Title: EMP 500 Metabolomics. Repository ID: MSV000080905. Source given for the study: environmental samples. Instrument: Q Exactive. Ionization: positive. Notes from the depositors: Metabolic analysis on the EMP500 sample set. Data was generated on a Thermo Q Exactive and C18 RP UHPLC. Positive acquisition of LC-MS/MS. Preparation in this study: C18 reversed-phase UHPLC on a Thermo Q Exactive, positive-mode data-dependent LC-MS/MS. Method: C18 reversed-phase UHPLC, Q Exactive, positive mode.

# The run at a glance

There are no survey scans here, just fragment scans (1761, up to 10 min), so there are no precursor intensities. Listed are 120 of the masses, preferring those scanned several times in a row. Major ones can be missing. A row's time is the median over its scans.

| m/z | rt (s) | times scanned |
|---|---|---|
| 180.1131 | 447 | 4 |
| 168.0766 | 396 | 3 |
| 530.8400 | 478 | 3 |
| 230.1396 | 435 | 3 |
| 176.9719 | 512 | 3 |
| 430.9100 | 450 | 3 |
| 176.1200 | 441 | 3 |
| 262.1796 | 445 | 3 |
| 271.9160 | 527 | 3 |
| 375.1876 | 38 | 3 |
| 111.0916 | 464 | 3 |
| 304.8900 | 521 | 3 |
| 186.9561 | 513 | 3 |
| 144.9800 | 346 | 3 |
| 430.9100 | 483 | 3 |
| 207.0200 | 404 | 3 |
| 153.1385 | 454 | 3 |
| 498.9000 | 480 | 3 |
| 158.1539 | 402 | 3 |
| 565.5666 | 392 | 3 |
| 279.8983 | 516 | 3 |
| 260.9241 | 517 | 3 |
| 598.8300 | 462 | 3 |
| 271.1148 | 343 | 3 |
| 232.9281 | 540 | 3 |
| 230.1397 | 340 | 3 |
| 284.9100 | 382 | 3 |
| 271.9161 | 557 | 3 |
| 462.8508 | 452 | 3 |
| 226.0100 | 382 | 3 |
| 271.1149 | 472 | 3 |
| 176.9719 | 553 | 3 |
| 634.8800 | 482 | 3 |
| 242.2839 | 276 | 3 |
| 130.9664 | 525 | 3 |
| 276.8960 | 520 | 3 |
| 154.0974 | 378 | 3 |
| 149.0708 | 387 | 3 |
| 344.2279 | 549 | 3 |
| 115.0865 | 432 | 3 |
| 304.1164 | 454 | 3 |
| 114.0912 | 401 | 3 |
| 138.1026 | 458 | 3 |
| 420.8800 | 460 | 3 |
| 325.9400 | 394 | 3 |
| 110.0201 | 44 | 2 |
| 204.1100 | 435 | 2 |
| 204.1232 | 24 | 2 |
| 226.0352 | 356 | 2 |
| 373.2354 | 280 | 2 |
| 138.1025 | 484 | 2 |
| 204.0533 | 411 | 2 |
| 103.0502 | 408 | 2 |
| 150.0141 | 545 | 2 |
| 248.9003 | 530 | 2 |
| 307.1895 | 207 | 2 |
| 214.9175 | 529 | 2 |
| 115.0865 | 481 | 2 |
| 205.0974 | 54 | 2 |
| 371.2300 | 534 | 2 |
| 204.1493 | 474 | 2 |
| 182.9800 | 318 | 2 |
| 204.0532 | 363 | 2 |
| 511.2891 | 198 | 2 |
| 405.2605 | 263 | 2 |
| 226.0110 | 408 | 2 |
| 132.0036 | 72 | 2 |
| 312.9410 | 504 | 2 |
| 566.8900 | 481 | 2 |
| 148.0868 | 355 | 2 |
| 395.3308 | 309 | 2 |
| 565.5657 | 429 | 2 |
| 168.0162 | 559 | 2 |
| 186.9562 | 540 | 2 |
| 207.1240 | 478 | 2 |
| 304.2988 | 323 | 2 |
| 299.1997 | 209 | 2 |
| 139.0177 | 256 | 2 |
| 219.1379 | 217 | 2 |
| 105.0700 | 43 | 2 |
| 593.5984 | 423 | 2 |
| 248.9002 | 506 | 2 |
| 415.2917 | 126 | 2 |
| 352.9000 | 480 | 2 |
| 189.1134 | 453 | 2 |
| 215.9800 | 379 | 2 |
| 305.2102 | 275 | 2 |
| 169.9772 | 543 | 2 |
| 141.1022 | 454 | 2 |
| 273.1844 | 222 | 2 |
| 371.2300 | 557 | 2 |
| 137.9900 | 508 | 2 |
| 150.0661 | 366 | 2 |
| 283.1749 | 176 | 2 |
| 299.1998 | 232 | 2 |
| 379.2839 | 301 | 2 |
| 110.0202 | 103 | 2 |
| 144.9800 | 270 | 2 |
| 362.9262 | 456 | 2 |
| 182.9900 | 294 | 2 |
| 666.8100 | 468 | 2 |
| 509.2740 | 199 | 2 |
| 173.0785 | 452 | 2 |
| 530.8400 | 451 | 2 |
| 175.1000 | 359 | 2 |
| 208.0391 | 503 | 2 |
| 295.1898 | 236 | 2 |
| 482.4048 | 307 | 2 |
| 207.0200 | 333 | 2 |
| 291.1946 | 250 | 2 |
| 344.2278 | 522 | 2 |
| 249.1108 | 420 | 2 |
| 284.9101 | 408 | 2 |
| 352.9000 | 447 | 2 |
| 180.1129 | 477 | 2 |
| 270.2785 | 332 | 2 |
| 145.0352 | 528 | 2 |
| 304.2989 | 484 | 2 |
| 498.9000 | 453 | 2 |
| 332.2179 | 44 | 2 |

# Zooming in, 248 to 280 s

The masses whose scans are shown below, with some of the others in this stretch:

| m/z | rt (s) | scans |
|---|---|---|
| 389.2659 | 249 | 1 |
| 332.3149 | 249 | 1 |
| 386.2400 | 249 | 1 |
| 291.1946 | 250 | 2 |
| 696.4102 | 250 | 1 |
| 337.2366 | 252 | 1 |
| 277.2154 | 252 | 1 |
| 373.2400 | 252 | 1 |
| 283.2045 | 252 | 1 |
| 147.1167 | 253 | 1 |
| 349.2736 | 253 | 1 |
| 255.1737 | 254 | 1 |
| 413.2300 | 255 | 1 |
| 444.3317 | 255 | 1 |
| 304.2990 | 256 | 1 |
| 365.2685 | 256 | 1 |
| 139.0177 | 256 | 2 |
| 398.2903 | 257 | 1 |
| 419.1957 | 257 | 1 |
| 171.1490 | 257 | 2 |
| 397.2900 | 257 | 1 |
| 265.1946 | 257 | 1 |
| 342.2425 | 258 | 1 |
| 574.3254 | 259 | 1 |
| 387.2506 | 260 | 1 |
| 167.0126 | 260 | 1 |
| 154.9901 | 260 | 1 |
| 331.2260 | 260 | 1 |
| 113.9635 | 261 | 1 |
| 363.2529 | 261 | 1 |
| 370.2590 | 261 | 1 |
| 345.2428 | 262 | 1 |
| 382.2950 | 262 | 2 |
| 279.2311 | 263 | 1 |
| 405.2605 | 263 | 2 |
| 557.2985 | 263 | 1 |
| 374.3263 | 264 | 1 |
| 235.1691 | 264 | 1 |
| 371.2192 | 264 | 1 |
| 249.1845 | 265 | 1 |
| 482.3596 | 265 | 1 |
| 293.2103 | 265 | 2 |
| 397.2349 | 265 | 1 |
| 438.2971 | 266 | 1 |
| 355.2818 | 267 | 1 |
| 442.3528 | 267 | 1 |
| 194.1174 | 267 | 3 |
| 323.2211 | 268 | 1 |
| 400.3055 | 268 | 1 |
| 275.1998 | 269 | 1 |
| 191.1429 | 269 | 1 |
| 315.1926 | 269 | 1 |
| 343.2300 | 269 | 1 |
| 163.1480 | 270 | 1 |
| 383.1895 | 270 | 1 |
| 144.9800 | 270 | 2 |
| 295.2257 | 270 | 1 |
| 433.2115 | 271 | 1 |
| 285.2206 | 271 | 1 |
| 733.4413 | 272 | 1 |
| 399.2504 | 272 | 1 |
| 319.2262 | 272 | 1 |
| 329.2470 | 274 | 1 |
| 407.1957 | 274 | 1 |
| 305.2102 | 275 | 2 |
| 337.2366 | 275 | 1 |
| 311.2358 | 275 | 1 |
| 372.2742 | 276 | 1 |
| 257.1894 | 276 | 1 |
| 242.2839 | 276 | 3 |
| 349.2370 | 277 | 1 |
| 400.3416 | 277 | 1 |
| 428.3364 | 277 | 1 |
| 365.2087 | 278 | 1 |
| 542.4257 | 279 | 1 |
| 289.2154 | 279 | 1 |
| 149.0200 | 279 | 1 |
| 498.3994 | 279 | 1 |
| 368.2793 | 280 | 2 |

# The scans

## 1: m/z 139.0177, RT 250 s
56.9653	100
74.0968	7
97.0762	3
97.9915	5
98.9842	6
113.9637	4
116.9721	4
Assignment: Likely inorganic or metal-containing ion.

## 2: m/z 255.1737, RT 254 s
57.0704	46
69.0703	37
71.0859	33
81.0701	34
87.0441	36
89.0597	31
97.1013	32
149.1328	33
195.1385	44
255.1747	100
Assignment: Tentative composition C18H23O+.
Peak formulas, by exact mass: 57.0704 C4H9+; 69.0703 C5H9+; 71.0859 C5H11+; 81.0701 C6H9+; 97.1013 C7H13+; 149.1328 C11H17+; 255.1747 precursor

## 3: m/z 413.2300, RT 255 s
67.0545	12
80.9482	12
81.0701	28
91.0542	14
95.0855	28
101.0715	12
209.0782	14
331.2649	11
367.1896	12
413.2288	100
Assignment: Tentative composition C23H34NaO5+.
Peak formulas, by exact mass: 67.0545 C5H7+; 81.0701 C6H9+; 91.0542 C7H7+; 95.0855 C7H11+; 209.0782 C9H14NaO4+; 367.1896 C21H28NaO4+ loss of C2H6O; 413.2288 precursor

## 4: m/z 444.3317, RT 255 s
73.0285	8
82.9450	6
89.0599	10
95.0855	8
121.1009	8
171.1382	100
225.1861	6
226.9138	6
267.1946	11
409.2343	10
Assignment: Tentative composition C24H46NO6+.
Peak formulas, by exact mass: 73.0285 C3H5O2+; 95.0855 C7H11+; 121.1009 C9H13+; 171.1382 C10H19O2+; 225.1861 C14H25O2+; 267.1946 C16H27O3+

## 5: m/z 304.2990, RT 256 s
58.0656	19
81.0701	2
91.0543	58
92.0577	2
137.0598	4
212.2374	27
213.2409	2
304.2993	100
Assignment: [M]+ of C21H38N; a weak lead is Benzododecinium, CCCCCCCCCCCC[N+](C)(C)Cc1ccccc1 or something close to it. Likely class: Benzene and substituted derivatives.
Peak formulas, by exact mass: 58.0656 C3H8N+; 91.0543 C7H7+; 212.2374 C14H30N+ loss of C7H8; 304.2993 precursor

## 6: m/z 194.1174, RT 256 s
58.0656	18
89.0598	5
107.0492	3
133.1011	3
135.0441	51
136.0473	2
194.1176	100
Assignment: Likely formula C11H16NO2 ([M]+, ion C11H16NO2+).
Chance of each structure for C11H16NO2 [M]+: (4-carboxyphenyl)methyl-trimethylazanium, C[N+](C)(C)Cc1ccc(C(=O)O)cc1 (0.57); (3-carboxyphenyl)methyl-trimethylazanium, C[N+](C)(C)Cc1cccc(C(=O)O)c1 (0.06); other (0.37)
Peak formulas, by exact mass: 58.0656 C3H8N+; 107.0492 C7H7O+ loss of C4H9NO; 133.1011 C10H13+ loss of CH3NO2; 135.0441 C8H7O2+ loss of C3H9N; 194.1176 precursor

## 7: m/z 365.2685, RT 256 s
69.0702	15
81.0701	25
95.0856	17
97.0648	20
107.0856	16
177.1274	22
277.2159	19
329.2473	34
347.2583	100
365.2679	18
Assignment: Likely formula C22H36O4 ([M+H]+, ion C22H37O4+).
Peak formulas, by exact mass: 69.0702 C5H9+; 81.0701 C6H9+; 95.0856 C7H11+; 97.0648 C6H9O+; 107.0856 C8H11+; 177.1274 C12H17O+; 277.2159 C18H29O2+ loss of C4H8O2; 329.2473 C22H33O2+ loss of 2 H2O; 347.2583 C22H35O3+ loss of H2O; 365.2679 precursor

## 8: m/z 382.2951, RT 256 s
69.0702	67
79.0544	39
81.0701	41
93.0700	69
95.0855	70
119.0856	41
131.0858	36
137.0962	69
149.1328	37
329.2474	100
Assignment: Likely formula C22H36O4 ([M+NH4]+, ion C22H40NO4+).
Peak formulas, by exact mass: 69.0702 C5H9+; 79.0544 C6H7+; 81.0701 C6H9+; 93.0700 C7H9+; 95.0855 C7H11+; 119.0856 C9H11+; 131.0858 C10H11+; 137.0962 C9H13O+; 149.1328 C11H17+; 329.2474 C22H33O2+ loss of 2 H2O + NH3

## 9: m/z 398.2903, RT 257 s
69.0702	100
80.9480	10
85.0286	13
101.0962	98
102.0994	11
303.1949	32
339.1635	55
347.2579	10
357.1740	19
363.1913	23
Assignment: Likely formula C22H36O5 ([M+NH4]+, ion C22H40NO5+). This scan alone may not settle the call.
Chance of each structure for C22H36O5 [M+NH4]+: Limaprost, CCCCC(C)CC(O)C=CC1C(O)CC(=O)C1CCCCC=CC(=O)O (0.16); CCCCCC=CCC(O)C(O)C=CC1CC1(O)C1CCCCCC(=O)O1 (0.03); other (0.81)
Peak formulas, by exact mass: 69.0702 C5H9+; 85.0286 C4H5O2+; 101.0962 C6H13O+; 303.1949 C19H27O3+

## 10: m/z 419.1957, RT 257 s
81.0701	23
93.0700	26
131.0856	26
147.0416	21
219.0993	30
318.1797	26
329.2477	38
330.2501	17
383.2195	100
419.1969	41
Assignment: Mass differences fit HCl to 383.2195. Low-mass fragments fit 131.0856 C10H11+, 93.0700 C7H9+, 81.0701 C6H9+. No formula scored well. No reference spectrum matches.

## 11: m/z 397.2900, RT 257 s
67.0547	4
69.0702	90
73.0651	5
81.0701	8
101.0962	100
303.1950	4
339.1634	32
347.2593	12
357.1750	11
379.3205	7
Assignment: Low-mass fragments fit 81.0701 C6H9+, 69.0702 C5H9+. No formula scored well. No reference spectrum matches.

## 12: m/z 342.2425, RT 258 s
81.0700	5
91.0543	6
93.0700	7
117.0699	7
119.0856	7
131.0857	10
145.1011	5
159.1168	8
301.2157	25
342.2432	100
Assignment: Tentative composition C22H32NO2+.
Peak formulas, by exact mass: 81.0700 C6H9+; 91.0543 C7H7+; 93.0700 C7H9+; 117.0699 C9H9+; 119.0856 C9H11+; 131.0857 C10H11+; 145.1011 C11H13+; 159.1168 C12H15+; 301.2157 C20H29O2+ loss of C2H3N; 342.2432 precursor

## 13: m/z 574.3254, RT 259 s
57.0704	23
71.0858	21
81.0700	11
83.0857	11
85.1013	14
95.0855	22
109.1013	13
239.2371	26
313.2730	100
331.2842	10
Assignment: A weak lead: SQMG 16:0, C25H48O11S, [M+NH4]+.
Peak formulas, by exact mass: 57.0704 C4H9+; 71.0858 C5H11+; 81.0700 C6H9+; 83.0857 C6H11+; 85.1013 C6H13+; 95.0855 C7H11+; 109.1013 C8H13+; 239.2371 C16H31O+; 313.2730 C19H37O3+; 331.2842 C19H39O4+

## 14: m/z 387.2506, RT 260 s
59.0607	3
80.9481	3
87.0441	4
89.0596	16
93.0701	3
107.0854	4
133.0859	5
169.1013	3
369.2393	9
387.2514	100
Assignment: Comes out with scan 7, and the two masses fit one molecule, C22H36O4, as [M+H]+ there and [M+Na]+ here. The ion is then C22H36NaO4+.
Peak formulas, by exact mass: 87.0441 C4H7O2+; 93.0701 C7H9+; 107.0854 C8H11+; 169.1013 C13H13+; 369.2393 C22H34NaO3+ loss of H2O; 387.2514 precursor

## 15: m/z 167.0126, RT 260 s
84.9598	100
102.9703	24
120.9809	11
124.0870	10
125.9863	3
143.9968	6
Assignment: Likely inorganic or metal-containing ion.

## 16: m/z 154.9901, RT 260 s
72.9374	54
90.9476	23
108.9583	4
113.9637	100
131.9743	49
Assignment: Likely inorganic or metal-containing ion.

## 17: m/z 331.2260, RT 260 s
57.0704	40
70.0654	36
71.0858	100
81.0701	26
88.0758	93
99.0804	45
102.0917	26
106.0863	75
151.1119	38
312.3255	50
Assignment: Low-mass fragments fit 106.0863 C4H12NO2+, 88.0758 C4H10NO+, 81.0701 C6H9+, 71.0858 C5H11+, 70.0654 C4H8N+, 57.0704 C4H9+. Often a marker: 70.0654 (proline immonium); isomers are possible. No formula scored well. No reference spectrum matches.

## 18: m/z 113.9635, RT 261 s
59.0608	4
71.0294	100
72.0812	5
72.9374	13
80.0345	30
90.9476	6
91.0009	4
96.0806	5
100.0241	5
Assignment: No formula scored well. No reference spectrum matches.

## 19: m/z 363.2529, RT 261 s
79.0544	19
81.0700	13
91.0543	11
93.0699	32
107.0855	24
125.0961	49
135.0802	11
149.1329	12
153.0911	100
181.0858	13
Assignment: Likely formula C22H34O4 ([M+H]+, ion C22H35O4+).
Peak formulas, by exact mass: 79.0544 C6H7+; 81.0700 C6H9+; 91.0543 C7H7+; 93.0699 C7H9+; 107.0855 C8H11+; 125.0961 C8H13O+; 135.0802 C9H11O+; 149.1329 C11H17+; 153.0911 C9H13O2+; 181.0858 C10H13O3+

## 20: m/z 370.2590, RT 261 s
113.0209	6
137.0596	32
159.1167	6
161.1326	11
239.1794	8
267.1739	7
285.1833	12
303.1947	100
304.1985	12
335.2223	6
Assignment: Likely formula C20H32O5 ([M+NH4]+, ion C20H36NO5+).
Peak formulas, by exact mass: 137.0596 C8H9O2+; 159.1167 C12H15+; 161.1326 C12H17+; 239.1794 C18H23+; 267.1739 C19H23O+; 285.1833 C19H25O2+; 303.1947 C19H27O3+; 335.2223 C20H31O4+ loss of H2O + NH3

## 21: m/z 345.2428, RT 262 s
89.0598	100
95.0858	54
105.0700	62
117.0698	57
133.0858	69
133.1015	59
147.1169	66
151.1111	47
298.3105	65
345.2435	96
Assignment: Appears at about the same time as scan 19, and together they fit one molecule, C22H34O4, as [M+H]+ there and [M+H-H2O]+ here. The ion is then C22H33O3+.
Peak formulas, by exact mass: 95.0858 C7H11+; 105.0700 C8H9+; 117.0698 C9H9+; 133.1015 C10H13+; 147.1169 C11H15+; 151.1111 C10H15O+; 345.2435 precursor

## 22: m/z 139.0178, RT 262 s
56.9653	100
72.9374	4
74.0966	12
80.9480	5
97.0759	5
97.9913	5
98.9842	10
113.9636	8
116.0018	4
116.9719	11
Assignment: Likely calcium adduct ion: CaC4H7N2O+. This scan alone may not settle the call.

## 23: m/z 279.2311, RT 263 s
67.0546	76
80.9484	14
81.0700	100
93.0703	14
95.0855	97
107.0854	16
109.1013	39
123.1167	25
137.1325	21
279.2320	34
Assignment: Composition C18H31O2+; not identified further. Likely class: Fatty Acyls.
Peak formulas, by exact mass: 67.0546 C5H7+; 81.0700 C6H9+; 93.0703 C7H9+; 95.0855 C7H11+; 107.0854 C8H11+; 109.1013 C8H13+; 123.1167 C9H15+; 137.1325 C10H17+; 279.2320 precursor

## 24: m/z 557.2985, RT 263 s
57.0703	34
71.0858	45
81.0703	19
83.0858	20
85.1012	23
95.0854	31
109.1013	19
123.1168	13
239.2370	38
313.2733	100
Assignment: Elutes with scan 13, and together they fit one molecule, C25H48O11S, as [M+NH4]+ there and [M+H]+ here. Probably SQMG 16:0, C25H48O11S, as [M+H]+.
Peak formulas, by exact mass: 57.0703 C4H9+; 71.0858 C5H11+; 81.0703 C6H9+; 83.0858 C6H11+; 85.1012 C6H13+; 95.0854 C7H11+; 109.1013 C8H13+; 123.1168 C9H15+; 239.2370 C16H31O+; 313.2733 C19H37O3+

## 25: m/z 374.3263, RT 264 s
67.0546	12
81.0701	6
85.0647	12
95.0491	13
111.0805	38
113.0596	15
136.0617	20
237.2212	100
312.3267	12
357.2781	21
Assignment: Tentative composition C21H44NO4+. This scan alone may not settle the call.
Peak formulas, by exact mass: 67.0546 C5H7+; 81.0701 C6H9+; 85.0647 C5H9O+; 95.0491 C6H7O+; 111.0805 C7H11O+; 113.0596 C6H9O2+; 312.3267 C20H42NO+ loss of CH2O3

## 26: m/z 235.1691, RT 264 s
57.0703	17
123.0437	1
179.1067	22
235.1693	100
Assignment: Likely 3,5-Ditert-butyl-4-hydroxybenzaldehyde, CC(C)(C)c1cc(C=O)cc(C(C)(C)C)c1O (C15H22O2, [M+H]+).
Chance of each structure for C15H22O2 [M+H]+: 3,5-Ditert-butyl-4-hydroxybenzaldehyde, CC(C)(C)c1cc(C=O)cc(C(C)(C)C)c1O (0.88); 3,5-Di-tert-butylsalicylaldehyde, CC(C)(C)c1cc(C=O)c(O)c(C(C)(C)C)c1 (0.06); other (0.06)
Peak formulas, by exact mass: 57.0703 C4H9+ (piece *C(C)(C)C); 123.0437 C7H7O2+; 179.1067 C11H15O2+ (piece *c1cc(C=O)cc(C(C)(C)C)c1O); 235.1693 precursor

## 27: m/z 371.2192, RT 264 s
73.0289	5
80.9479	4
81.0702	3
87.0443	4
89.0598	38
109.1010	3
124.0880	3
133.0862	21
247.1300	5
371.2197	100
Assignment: Likely formula C23H30O4 ([M+H]+, ion C23H31O4+). This scan alone may not settle the call.
Peak formulas, by exact mass: 73.0289 C3H5O2+; 81.0702 C6H9+; 87.0443 C4H7O2+; 109.1010 C8H13+; 371.2197 precursor

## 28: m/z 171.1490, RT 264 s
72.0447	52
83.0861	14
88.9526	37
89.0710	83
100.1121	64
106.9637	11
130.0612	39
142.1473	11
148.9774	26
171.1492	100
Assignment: Likely formula C9H18N2O ([M+H]+, ion C9H19N2O+).
Peak formulas, by exact mass: 72.0447 C3H6NO+ loss of C6H13N; 83.0861 C6H11+ loss of C3H8N2O; 89.0710 C3H9N2O+ loss of C6H10; 100.1121 C6H14N+ loss of C3H5NO; 171.1492 precursor

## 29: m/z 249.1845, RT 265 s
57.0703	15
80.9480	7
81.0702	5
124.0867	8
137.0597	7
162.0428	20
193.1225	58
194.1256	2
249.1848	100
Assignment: Tentatively 3',5'-Bis(tert-butyl)-4'-hydroxyacetophenone, CC(=O)c1cc(C(C)(C)C)c(O)c(C(C)(C)C)c1 (C16H24O2, [M+H]+).
Chance of each structure for C16H24O2 [M+H]+: 3',5'-Bis(tert-butyl)-4'-hydroxyacetophenone, CC(=O)c1cc(C(C)(C)C)c(O)c(C(C)(C)C)c1 (0.69); methyl 3,5-ditert-butylbenzoate, COC(=O)c1cc(C(C)(C)C)cc(C(C)(C)C)c1 (0.06); 3,5-ditert-butyl-2-methoxybenzaldehyde, COc1c(C=O)cc(C(C)(C)C)cc1C(C)(C)C (0.04); other (0.21)
Peak formulas, by exact mass: 57.0703 C4H9+; 81.0702 C6H9+; 137.0597 C8H9O2+; 193.1225 C12H17O2+ loss of C4H8; 249.1848 precursor

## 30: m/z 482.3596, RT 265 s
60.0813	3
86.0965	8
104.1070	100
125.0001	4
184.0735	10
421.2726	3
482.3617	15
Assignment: C24H52NO6P, seen as [M+H]+: LPC O-16:0. Belongs to ether lysophosphatidylcholine.
Peak formulas, by exact mass: 60.0813 C3H10N+; 86.0965 C5H12N+; 104.1070 C5H14NO+; 125.0001 C2H6O4P+; 184.0735 C5H15NO4P+; 482.3617 precursor

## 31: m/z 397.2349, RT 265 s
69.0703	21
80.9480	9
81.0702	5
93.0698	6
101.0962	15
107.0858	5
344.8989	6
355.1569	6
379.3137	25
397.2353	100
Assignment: Low-mass fragments fit 107.0858 C8H11+, 93.0698 C7H9+, 81.0702 C6H9+, 69.0703 C5H9+. No formula scored well. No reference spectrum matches.

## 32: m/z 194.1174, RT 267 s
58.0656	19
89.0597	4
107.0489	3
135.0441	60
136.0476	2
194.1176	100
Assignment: Likely formula C11H16NO2 ([M]+, ion C11H16NO2+).
Chance of each structure for C11H16NO2 [M]+: (4-carboxyphenyl)methyl-trimethylazanium, C[N+](C)(C)Cc1ccc(C(=O)O)cc1 (0.57); (3-carboxyphenyl)methyl-trimethylazanium, C[N+](C)(C)Cc1cccc(C(=O)O)c1 (0.06); other (0.37)
Peak formulas, by exact mass: 58.0656 C3H8N+; 107.0489 C7H7O+ loss of C4H9NO; 135.0441 C8H7O2+ loss of C3H9N; 194.1176 precursor

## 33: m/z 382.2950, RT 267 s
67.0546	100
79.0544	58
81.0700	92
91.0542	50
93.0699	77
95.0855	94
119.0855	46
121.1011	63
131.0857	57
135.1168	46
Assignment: Likely formula C22H36O4 ([M+NH4]+, ion C22H40NO4+).
Peak formulas, by exact mass: 67.0546 C5H7+; 79.0544 C6H7+; 81.0700 C6H9+; 91.0542 C7H7+; 93.0699 C7H9+; 95.0855 C7H11+; 119.0855 C9H11+; 121.1011 C9H13+; 131.0857 C10H11+; 135.1168 C10H15+

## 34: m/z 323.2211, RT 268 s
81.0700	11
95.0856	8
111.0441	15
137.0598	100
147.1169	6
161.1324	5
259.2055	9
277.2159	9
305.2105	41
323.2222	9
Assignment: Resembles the [M+H]+ spectrum of 5-(1,2,4a,5-tetramethyl-7-oxo-3,4,8,8a-tetrahydro-2H-naphthalen-1-yl)-3-methylpentanoic acid (CC1=CC(=O)CC2C1(C)CCC(C)C2(C)CCC(C)CC(=O)O, m/z 321.2424); the precursor differs by +O -CH2. Ion C19H31O4+, neutral C19H30O4. Treat the relationship as a lead only.
Peak formulas, by exact mass: 81.0700 C6H9+; 95.0856 C7H11+; 111.0441 C6H7O2+; 137.0598 C8H9O2+; 147.1169 C11H15+; 161.1324 C12H17+; 259.2055 C18H27O+ loss of CH2O2 + H2O; 305.2105 C19H29O3+ loss of H2O; 323.2222 precursor

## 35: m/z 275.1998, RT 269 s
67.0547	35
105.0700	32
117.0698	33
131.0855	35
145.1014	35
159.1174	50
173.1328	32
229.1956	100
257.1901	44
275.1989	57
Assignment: Composition C18H27O2+; not identified further.
Peak formulas, by exact mass: 67.0547 C5H7+; 105.0700 C8H9+; 117.0698 C9H9+; 131.0855 C10H11+; 145.1014 C11H13+; 159.1174 C12H15+; 173.1328 C13H17+; 229.1956 C17H25+ loss of CH2O2; 257.1901 C18H25O+ loss of H2O; 275.1989 precursor

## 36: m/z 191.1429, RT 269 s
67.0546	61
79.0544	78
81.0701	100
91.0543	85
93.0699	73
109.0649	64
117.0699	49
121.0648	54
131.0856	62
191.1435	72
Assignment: Composition C13H19O+; not identified further.
Peak formulas, by exact mass: 67.0546 C5H7+; 79.0544 C6H7+; 81.0701 C6H9+; 91.0543 C7H7+; 93.0699 C7H9+ loss of C6H10O; 109.0649 C7H9O+ loss of C6H10; 117.0699 C9H9+ loss of C4H10O; 121.0648 C8H9O+ loss of C5H10; 131.0856 C10H11+ loss of C3H8O; 191.1435 precursor

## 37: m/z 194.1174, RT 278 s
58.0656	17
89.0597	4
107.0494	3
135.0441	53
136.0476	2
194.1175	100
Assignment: Likely formula C11H16NO2 ([M]+, ion C11H16NO2+).
Chance of each structure for C11H16NO2 [M]+: (4-carboxyphenyl)methyl-trimethylazanium, C[N+](C)(C)Cc1ccc(C(=O)O)cc1 (0.57); (3-carboxyphenyl)methyl-trimethylazanium, C[N+](C)(C)Cc1cccc(C(=O)O)c1 (0.06); other (0.37)
Peak formulas, by exact mass: 58.0656 C3H8N+; 107.0494 C7H7O+ loss of C4H9NO; 135.0441 C8H7O2+ loss of C3H9N; 194.1175 precursor

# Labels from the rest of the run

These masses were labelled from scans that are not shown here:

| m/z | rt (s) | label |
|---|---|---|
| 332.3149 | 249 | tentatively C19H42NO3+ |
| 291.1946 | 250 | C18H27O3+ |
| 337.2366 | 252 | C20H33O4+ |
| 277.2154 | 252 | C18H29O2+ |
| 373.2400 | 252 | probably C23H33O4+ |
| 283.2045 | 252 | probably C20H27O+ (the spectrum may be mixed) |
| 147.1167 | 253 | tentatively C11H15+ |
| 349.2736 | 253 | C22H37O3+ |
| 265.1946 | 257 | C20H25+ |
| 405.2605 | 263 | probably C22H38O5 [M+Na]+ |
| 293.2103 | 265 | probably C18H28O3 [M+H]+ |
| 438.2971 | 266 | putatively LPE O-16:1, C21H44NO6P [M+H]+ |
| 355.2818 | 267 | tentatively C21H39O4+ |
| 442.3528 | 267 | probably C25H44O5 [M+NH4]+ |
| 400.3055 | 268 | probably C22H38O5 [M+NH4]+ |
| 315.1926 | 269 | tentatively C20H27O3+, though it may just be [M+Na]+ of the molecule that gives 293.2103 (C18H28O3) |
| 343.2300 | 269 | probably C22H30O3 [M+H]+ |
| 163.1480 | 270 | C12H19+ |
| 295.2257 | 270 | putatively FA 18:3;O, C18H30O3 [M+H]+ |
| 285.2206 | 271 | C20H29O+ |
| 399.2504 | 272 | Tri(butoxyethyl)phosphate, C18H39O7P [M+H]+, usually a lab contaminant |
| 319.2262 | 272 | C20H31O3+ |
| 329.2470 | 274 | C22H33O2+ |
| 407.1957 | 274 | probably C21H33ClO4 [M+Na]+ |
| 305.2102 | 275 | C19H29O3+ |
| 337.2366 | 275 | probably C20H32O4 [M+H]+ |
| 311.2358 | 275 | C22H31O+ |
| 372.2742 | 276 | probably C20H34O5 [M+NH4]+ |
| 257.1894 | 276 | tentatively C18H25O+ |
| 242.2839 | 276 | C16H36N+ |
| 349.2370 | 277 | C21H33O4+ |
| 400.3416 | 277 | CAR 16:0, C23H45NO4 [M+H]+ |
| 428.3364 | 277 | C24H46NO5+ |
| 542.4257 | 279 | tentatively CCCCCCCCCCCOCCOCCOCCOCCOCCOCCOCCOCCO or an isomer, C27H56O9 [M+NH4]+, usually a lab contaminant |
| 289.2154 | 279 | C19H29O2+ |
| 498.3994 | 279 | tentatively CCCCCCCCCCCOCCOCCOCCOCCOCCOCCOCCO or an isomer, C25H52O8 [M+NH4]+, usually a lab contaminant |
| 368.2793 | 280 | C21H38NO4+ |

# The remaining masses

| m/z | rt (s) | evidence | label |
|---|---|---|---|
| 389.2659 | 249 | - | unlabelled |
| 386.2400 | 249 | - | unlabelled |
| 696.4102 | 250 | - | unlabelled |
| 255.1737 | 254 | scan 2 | tentatively C18H23O+ |
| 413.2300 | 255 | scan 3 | tentatively C23H34NaO5+ |
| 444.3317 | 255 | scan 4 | tentatively C24H46NO6+ |
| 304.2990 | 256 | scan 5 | tentatively Benzododecinium or an isomer, C21H38N [M]+, usually a lab contaminant |
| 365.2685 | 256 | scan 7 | probably C22H36O4 [M+H]+ |
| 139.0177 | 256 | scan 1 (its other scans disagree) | probably an inorganic or metal-containing ion |
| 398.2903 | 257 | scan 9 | probably C22H36O5 [M+NH4]+ |
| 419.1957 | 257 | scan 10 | unlabelled |
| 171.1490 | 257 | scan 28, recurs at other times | probably C9H18N2O [M+H]+ (perhaps background, or a peak's tail) |
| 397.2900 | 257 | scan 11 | unlabelled |
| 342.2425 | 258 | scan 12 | tentatively C22H32NO2+ |
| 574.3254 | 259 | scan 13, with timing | probably [M+NH4]+ of the molecule that gives 557.2985 (likely SQMG 16:0) |
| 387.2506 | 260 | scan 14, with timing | probably [M+Na]+ of the molecule that gives 365.2685 (C22H36O4) |
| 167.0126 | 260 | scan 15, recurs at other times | probably an inorganic or metal-containing ion (perhaps background, or a peak's tail) |
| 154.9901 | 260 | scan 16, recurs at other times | probably an inorganic or metal-containing ion (perhaps background, or a peak's tail) |
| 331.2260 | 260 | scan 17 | unlabelled |
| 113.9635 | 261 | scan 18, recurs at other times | unlabelled (perhaps background, or a peak's tail) |
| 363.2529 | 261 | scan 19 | probably C22H34O4 [M+H]+ |
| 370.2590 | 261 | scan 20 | probably C20H32O5 [M+NH4]+ |
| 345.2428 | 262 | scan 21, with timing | probably [M+H-H2O]+ of the molecule that gives 363.2529 (C22H34O4) |
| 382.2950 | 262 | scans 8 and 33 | probably C22H36O4 [M+NH4]+ |
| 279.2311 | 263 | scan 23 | C18H31O2+ |
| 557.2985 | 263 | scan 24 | likely SQMG 16:0, C25H48O11S [M+H]+ |
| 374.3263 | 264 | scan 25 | tentatively C21H44NO4+ |
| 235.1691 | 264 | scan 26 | likely 3,5-Ditert-butyl-4-hydroxybenzaldehyde, C15H22O2 [M+H]+, usually a lab contaminant |
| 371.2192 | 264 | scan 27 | probably C23H30O4 [M+H]+ |
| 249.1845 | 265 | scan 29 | tentatively 3',5'-Bis(tert-butyl)-4'-hydroxyacetophenone, C16H24O2 [M+H]+, usually a lab contaminant |
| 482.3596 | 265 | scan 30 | putatively LPC O-16:0, C24H52NO6P [M+H]+ |
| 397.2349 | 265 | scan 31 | unlabelled |
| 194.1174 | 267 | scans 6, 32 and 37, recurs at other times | probably C11H16NO2 [M]+ (perhaps background, or a peak's tail) |
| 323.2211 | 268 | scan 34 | probably C19H30O4 [M+H]+ |
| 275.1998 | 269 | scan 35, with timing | probably [M+H-H2O]+ of the molecule that gives 293.2103 (C18H28O3) |
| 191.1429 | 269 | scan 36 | C13H19O+ |
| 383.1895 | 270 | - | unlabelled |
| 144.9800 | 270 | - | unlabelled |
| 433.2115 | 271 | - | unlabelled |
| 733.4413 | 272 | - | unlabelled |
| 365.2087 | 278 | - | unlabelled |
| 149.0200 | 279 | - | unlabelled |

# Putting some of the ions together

- At 256 s, 2 masses probably come from one molecule, C22H36O4: 365.2685 [M+H]+ and 387.2506 [M+Na]+.
- At 261 s, 2 masses probably come from one molecule, C22H34O4: 363.2529 [M+H]+ and 345.2428 [M+H-H2O]+.
- At 263 s, 2 masses probably come from one molecule, likely SQMG 16:0 (C25H48O11S): 557.2985 [M+H]+ and 574.3254 [M+NH4]+.
- At 265 s, 2 masses probably come from one molecule, C18H28O3: 293.2103 [M+H]+ and 275.1998 [M+H-H2O]+.